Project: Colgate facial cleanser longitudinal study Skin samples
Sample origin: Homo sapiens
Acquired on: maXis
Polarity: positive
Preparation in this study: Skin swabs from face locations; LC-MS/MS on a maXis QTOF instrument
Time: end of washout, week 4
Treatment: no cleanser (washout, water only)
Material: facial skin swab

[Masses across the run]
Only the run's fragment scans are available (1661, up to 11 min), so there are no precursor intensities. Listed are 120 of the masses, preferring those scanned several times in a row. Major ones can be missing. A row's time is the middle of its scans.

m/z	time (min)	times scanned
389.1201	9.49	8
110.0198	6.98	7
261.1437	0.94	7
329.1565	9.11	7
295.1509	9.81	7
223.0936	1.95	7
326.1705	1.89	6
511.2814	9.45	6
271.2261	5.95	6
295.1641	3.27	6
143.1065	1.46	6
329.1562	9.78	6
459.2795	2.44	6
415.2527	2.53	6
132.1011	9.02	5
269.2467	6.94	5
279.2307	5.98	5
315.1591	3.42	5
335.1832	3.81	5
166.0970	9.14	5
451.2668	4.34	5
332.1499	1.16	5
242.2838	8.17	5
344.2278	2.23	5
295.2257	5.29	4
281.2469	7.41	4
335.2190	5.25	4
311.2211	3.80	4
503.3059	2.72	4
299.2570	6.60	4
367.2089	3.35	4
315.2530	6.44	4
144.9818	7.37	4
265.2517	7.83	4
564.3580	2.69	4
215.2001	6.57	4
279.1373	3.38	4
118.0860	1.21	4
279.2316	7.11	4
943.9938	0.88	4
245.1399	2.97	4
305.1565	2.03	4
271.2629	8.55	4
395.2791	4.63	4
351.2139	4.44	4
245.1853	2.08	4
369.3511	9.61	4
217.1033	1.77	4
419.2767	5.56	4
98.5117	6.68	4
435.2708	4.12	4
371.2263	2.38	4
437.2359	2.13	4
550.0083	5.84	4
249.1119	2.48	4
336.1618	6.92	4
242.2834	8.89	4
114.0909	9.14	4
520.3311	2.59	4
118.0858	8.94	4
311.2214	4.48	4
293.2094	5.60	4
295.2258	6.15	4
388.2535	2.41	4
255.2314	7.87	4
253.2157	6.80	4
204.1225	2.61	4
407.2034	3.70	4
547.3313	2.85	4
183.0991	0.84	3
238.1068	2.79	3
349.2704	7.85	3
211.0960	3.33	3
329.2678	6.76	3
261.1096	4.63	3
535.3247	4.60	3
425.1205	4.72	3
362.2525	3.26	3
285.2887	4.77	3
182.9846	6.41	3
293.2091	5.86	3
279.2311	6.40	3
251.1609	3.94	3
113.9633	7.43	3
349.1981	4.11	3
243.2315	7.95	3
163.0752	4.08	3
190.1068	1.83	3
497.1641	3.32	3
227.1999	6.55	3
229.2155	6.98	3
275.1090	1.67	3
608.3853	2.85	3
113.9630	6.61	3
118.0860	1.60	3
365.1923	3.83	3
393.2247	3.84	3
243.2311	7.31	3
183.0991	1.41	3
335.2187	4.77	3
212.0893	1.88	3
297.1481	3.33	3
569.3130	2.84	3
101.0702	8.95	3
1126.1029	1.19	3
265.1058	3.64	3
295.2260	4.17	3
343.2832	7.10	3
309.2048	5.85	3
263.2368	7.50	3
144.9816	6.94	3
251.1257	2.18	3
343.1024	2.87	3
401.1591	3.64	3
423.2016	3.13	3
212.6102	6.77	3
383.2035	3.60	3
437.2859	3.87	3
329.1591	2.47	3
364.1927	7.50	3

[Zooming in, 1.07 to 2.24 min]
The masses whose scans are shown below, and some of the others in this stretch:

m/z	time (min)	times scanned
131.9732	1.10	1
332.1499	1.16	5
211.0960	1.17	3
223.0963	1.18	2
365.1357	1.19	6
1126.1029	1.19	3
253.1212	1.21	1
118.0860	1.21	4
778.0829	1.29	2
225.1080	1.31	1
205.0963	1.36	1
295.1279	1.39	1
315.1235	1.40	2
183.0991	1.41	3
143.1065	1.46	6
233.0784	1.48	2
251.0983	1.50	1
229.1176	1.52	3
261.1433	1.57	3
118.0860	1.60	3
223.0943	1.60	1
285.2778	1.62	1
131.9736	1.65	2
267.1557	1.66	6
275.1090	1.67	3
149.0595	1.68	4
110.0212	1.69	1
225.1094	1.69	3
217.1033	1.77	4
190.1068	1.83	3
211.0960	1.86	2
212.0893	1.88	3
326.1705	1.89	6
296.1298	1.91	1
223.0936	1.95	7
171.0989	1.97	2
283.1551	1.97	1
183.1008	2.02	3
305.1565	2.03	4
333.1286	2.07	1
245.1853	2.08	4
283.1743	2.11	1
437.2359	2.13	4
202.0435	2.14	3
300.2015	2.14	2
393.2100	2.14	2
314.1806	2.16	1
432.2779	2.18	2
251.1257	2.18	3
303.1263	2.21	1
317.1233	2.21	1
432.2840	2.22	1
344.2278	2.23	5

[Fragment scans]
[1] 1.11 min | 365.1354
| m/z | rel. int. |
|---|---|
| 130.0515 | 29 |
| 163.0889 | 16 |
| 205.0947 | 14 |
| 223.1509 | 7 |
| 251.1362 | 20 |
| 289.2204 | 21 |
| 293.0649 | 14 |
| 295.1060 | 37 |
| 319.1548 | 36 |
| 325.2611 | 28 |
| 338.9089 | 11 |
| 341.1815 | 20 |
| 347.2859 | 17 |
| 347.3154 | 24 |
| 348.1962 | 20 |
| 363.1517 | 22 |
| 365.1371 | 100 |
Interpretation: Ion formula probably C20H22NaO5+. This ion alone may not settle the call. Much of the strong signal is not assigned to this ion.

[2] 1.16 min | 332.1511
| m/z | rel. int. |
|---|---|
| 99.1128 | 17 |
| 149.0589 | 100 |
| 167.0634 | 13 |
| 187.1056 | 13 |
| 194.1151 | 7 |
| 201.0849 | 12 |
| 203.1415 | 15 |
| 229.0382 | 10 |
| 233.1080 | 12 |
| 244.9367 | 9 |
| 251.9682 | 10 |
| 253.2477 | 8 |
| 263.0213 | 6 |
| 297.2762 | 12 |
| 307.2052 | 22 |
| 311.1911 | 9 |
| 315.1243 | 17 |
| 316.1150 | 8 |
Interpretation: Ion formula probably C18H22NO5+. This scan alone may not settle the call.
Peak formulas, by exact mass: 149.0589 C9H9O2+ | 203.1415 C14H19O+ | 315.1243 C18H19O5+ | 316.1150 C17H18NO5+
Possible structures for C18H18O5 [M+NH4]+ (probability): Diethylene glycol dibenzoate, O=C(OCCOCCOC(=O)c1ccccc1)c1ccccc1 (29%) | none of these (71%)

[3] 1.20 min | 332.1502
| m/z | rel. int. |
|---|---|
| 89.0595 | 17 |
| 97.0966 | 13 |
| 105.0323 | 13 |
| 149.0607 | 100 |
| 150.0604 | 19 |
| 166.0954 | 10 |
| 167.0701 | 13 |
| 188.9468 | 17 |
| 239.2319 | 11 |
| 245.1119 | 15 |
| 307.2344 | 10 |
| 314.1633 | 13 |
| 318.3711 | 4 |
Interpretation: Ion formula C18H22NO5+; adduct and structure open. This scan alone may not settle the call.
Peak formulas, by exact mass: 105.0323 C7H5O+ | 149.0607 C9H9O2+ | 167.0701 C9H11O3+

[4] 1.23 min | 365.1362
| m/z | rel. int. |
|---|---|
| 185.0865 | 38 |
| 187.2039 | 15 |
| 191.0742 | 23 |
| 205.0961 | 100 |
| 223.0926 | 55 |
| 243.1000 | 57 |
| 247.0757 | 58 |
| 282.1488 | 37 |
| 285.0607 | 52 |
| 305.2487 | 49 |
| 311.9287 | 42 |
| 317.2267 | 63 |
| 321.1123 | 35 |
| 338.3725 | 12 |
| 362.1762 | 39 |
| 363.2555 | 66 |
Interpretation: Ion formula probably C20H22NaO5+. This ion alone may not settle the call.

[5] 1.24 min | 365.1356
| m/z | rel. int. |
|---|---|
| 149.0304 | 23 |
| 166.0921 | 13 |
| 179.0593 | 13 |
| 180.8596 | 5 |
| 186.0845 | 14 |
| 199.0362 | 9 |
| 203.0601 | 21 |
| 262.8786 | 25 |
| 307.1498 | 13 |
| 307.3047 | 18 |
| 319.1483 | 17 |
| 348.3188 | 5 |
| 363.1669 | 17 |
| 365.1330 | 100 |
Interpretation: Ion formula C20H22NaO5+; adduct and structure open. This ion alone may not settle the call. Much of the strong signal is not assigned to this ion.

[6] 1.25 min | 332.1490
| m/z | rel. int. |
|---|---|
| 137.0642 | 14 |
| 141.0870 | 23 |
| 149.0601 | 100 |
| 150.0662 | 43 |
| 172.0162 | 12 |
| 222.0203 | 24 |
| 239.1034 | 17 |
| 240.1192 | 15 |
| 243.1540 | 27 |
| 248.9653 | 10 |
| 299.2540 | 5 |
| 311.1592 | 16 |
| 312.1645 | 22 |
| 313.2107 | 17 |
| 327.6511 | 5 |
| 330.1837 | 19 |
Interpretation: Ion formula probably C18H22NO5+. Much of the strong signal is not assigned to this ion.

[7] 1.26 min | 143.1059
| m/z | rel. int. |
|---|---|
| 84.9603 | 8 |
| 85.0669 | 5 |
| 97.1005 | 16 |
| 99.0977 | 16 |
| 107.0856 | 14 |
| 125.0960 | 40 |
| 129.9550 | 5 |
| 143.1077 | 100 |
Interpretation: Ion C8H15O2+, likely [M+H]+ of C8H14O2; structure open. Class: Lactones.
Peak formulas, by exact mass: 97.1005 C7H13+ | 107.0856 C8H11+ | 125.0960 C8H13O+ | 143.1077 C8H15O2+ precursor
Possible structures for C8H14O2 [M+H]+ (probability): CCCC1CCCC(=O)O1 (21%) | gamma-Octanolactone, CCCCC1CCC(=O)O1 (12%) | none of these (67%)

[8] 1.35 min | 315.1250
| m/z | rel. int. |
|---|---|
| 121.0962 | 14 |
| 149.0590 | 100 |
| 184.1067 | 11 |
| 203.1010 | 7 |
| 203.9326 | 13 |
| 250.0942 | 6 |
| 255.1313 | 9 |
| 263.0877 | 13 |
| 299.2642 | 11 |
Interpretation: [M+H]+ of C18H18O5, probably Diethylene glycol dibenzoate, O=C(OCCOCCOC(=O)c1ccccc1)c1ccccc1. This scan alone may not settle the call.
Peak formulas, by exact mass: 149.0590 C9H9O2+
Possible structures for C18H18O5 [M+H]+ (probability): Diethylene glycol dibenzoate, O=C(OCCOCCOC(=O)c1ccccc1)c1ccccc1 (70%) | none of these (30%)

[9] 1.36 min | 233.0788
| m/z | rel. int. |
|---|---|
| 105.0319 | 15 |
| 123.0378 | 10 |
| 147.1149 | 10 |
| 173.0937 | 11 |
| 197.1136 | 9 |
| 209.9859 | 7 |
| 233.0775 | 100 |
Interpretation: Ion formula probably C11H14NaO4+. This scan alone may not settle the call.

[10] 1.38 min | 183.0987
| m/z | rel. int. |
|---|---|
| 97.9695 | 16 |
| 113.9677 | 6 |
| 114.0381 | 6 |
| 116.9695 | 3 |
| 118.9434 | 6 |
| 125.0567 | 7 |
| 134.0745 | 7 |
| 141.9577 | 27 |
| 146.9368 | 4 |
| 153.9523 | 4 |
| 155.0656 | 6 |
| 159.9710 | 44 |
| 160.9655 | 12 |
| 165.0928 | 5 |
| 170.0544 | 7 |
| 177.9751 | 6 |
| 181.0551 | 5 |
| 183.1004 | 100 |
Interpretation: Reads as inorganic or metal-containing ion. This scan alone may not settle the call.

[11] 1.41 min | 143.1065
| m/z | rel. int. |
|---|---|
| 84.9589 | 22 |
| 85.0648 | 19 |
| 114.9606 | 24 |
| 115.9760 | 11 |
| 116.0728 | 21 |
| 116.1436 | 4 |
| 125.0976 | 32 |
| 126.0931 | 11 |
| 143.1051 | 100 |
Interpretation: Ion C8H15O2+, likely [M+H]+ of C8H14O2; structure open.

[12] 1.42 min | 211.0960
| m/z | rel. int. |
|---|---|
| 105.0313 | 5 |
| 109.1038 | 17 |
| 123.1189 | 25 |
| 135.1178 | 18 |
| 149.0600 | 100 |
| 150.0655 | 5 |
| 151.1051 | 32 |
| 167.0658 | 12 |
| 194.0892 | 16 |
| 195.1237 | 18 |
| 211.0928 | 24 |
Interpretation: [M+H]+ of C11H14O4; best candidate, uncertain: 2-(2-Hydroxyethoxy)ethyl benzoate, O=C(OCCOCCO)c1ccccc1.

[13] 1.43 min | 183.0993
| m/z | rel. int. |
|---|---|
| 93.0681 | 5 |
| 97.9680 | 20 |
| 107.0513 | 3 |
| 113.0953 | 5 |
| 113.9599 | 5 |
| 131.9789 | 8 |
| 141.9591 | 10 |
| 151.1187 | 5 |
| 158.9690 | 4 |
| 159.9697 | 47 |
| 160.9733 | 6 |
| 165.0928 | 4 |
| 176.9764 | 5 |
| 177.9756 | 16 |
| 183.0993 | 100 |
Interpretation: Reads as inorganic or metal-containing ion.

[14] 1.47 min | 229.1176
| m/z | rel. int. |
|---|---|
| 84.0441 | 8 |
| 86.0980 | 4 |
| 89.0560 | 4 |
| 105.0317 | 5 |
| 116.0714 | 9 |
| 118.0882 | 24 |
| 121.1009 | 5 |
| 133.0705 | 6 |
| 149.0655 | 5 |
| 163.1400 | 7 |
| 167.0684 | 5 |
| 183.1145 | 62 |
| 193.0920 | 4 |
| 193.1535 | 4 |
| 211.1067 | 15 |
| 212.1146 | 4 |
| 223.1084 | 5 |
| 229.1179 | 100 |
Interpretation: Ion formula probably C10H17N2O4+. This scan alone may not settle the call.

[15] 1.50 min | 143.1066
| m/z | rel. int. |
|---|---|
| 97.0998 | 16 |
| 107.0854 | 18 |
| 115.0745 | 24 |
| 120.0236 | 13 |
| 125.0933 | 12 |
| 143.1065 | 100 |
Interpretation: Ion C8H15O2+, likely [M+H]+ of C8H14O2; structure open.
Peak formulas, by exact mass: 97.0998 C7H13+ | 107.0854 C8H11+ | 115.0745 C6H11O2+ | 143.1065 C8H15O2+ precursor
Possible structures for C8H14O2 [M+H]+ (probability): CCCC1CCCC(=O)O1 (34%) | gamma-Octanolactone, CCCCC1CCC(=O)O1 (6%) | 5,5-dimethyloxepan-2-one, CC1(C)CCOC(=O)CC1 (5%) | none of these (55%)

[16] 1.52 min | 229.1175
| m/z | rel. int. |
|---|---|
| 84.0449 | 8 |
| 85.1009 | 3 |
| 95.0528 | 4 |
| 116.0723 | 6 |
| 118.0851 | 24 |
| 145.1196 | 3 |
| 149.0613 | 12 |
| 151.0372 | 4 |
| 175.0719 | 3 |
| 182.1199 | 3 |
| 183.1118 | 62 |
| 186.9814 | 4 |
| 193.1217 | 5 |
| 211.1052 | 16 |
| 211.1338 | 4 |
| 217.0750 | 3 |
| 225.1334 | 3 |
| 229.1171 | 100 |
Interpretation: Ion C10H17N2O4+, likely [M+H]+ of C10H16N2O4; structure open. Class: Carboxylic acids and derivatives. This scan alone may not settle the call.
Peak formulas, by exact mass: 84.0449 C4H6NO+ | 85.1009 C6H13+ | 118.0851 C5H12NO2+ | 175.0719 C6H11N2O4+ | 183.1118 C9H15N2O2+ | 229.1171 C10H17N2O4+ precursor
Possible structures for C10H16N2O4 [M+H]+ (probability): Pyroglutamylvaline, CC(C)C(NC(=O)C1CCC(=O)N1)C(=O)O (28%) | 3-(3,6-dioxo-5-propan-2-ylpiperazin-2-yl)propanoic acid, CC(C)C1NC(=O)C(CCC(=O)O)NC1=O (10%) | none of these (62%)

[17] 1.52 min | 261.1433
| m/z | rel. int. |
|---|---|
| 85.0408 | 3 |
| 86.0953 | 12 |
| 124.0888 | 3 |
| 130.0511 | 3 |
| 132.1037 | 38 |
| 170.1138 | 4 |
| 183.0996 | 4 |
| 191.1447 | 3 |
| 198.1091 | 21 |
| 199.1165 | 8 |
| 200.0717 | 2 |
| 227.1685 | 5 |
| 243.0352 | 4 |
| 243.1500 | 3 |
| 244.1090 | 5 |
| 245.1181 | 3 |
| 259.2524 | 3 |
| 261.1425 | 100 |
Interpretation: Ion formula C11H21N2O5+; adduct and structure open. This scan alone may not settle the call.

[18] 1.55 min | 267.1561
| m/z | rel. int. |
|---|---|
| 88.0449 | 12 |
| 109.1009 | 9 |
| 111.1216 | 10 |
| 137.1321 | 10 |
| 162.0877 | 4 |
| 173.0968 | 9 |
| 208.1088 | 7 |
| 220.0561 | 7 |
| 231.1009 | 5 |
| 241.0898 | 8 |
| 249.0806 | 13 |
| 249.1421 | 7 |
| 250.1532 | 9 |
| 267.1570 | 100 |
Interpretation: Ion formula probably C15H23O4+. This scan alone may not settle the call.

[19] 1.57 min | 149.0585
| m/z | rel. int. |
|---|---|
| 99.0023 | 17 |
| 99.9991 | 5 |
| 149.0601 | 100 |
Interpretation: Ion formula probably C9H9O2+. This scan alone may not settle the call.

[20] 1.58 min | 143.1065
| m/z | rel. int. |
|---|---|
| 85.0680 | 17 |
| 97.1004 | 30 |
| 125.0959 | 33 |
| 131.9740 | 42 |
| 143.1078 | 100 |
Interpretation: Ion C8H15O2+, likely [M+H]+ of C8H14O2; structure open.
Peak formulas, by exact mass: 97.1004 C7H13+ | 125.0959 C8H13O+ | 143.1078 C8H15O2+ precursor
Possible structures for C8H14O2 [M+H]+ (probability): gamma-Octanolactone, CCCCC1CCC(=O)O1 (4%) | 6-Methylheptan-2,4-dione, CC(=O)CC(=O)CC(C)C (4%) | none of these (92%)

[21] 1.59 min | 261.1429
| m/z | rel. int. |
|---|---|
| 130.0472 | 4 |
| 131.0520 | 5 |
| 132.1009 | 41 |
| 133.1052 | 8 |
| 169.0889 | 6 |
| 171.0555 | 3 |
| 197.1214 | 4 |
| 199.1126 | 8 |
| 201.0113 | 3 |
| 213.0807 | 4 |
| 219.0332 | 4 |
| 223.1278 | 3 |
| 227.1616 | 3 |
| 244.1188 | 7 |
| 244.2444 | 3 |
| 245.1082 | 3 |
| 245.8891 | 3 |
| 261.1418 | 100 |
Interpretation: Ion formula probably C11H21N2O5+. Class: Carboxylic acids and derivatives.
Peak formulas, by exact mass: 132.1009 C6H14NO2+ | 223.1278 C8H19N2O5+ | 244.1188 C11H18NO5+ | 261.1418 C11H21N2O5+ precursor
Possible structures for C11H20N2O5 [M+H]+ (probability): 2-[[(4S)-4-amino-4-carboxybutanoyl]amino]hexanoic acid, CCCCC(NC(=O)CCC(N)C(=O)O)C(=O)O (24%) | gamma-Glu-Ile, CCC(C)C(NC(=O)CCC(N)C(=O)O)C(=O)O (6%) | gamma-Glutamylleucine, CC(C)CC(NC(=O)CCC(N)C(=O)O)C(=O)O (5%) | none of these (65%)

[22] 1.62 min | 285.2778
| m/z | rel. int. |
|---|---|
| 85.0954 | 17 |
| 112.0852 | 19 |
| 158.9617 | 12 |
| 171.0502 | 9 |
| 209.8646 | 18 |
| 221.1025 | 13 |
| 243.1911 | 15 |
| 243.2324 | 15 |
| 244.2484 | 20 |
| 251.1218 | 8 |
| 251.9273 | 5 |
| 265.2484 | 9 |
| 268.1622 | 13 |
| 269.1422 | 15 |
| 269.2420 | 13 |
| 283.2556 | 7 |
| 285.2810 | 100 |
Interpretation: Ion formula probably C18H37O2+. This scan alone may not settle the call. Much of the strong signal is not assigned to this ion.

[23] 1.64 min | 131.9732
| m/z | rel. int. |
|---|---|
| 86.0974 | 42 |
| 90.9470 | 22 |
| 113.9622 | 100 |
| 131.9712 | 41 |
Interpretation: Reads as inorganic or metal-containing ion.

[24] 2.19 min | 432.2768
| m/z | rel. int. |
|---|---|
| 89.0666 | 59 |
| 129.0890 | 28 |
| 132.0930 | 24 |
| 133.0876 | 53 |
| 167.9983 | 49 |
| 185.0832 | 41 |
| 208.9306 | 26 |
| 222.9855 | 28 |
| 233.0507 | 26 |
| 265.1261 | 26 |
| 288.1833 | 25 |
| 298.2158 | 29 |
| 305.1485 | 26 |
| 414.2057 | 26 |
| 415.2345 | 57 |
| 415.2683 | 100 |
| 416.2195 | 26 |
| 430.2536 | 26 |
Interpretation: Ion formula probably C18H42NO10+. This scan alone may not settle the call. Much of the strong signal is not assigned to this ion.

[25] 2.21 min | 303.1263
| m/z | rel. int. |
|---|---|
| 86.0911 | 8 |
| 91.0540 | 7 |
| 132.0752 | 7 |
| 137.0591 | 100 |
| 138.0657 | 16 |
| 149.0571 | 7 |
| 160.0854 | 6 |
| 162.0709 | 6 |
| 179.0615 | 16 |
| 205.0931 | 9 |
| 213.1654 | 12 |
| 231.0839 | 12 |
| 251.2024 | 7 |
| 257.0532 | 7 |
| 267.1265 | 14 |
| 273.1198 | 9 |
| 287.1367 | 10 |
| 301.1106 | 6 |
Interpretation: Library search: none. Tentative formulas, best first: C15H19N4OS+ 0.24. By mass alone: 91.0540 C7H7+.

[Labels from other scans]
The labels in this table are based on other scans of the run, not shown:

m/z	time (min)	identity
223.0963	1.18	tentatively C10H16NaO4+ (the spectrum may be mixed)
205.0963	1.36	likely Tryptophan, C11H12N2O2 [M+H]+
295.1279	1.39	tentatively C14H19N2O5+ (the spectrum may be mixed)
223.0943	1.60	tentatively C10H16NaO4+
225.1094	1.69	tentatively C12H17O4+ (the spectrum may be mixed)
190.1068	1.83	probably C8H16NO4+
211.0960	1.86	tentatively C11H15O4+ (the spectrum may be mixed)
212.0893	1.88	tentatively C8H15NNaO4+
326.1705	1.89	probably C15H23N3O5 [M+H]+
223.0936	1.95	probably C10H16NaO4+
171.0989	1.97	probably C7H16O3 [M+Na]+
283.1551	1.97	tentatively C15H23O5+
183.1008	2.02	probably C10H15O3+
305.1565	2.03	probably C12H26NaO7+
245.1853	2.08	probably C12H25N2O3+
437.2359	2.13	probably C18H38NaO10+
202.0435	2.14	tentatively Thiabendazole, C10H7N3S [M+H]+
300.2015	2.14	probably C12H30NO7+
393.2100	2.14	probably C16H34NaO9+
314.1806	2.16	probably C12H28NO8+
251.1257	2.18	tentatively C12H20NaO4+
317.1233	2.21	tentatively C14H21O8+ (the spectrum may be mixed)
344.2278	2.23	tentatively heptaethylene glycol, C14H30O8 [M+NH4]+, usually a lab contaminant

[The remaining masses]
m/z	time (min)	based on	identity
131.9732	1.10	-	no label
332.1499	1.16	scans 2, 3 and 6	tentatively C18H22NO5+
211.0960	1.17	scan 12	tentatively 2-(2-Hydroxyethoxy)ethyl benzoate, C11H14O4 [M+H]+, usually a lab contaminant
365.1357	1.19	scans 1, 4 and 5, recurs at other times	tentatively C20H22NaO5+ (the spectrum may be mixed) (perhaps background, or a peak's tail)
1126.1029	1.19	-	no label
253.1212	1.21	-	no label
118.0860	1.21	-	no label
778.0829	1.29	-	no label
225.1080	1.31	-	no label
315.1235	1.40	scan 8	likely Diethylene glycol dibenzoate, C18H18O5 [M+H]+, usually a lab contaminant
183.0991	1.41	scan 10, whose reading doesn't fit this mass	no label
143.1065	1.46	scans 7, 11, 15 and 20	probably C8H14O2 [M+H]+
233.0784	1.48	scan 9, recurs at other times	tentatively C11H14NaO4+ (perhaps background, or a peak's tail)
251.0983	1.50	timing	probably [M+Na]+ of the molecule that gives 229.1176 (C10H16N2O4)
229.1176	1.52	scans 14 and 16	probably C10H16N2O4 [M+H]+
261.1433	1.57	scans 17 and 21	probably C11H21N2O5+
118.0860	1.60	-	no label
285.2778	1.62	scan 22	tentatively C18H37O2+ (the spectrum may be mixed)
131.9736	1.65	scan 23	probably an inorganic or metal-containing ion
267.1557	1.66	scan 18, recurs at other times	tentatively C15H23O4+ (perhaps background, or a peak's tail)
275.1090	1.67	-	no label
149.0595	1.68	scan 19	tentatively C9H9O2+
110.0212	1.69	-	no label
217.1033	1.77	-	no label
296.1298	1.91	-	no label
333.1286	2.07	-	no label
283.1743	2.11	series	likely an ethoxylated polymer, in a series 44.026 Da apart in neutral mass
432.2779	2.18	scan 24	tentatively C18H42NO10+ (the spectrum may be mixed)
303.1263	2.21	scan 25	no label
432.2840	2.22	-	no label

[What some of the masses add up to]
- At 1.52 min, 2 masses probably come from one molecule, C10H16N2O4: 229.1176 [M+H]+ and 251.0983 [M+Na]+.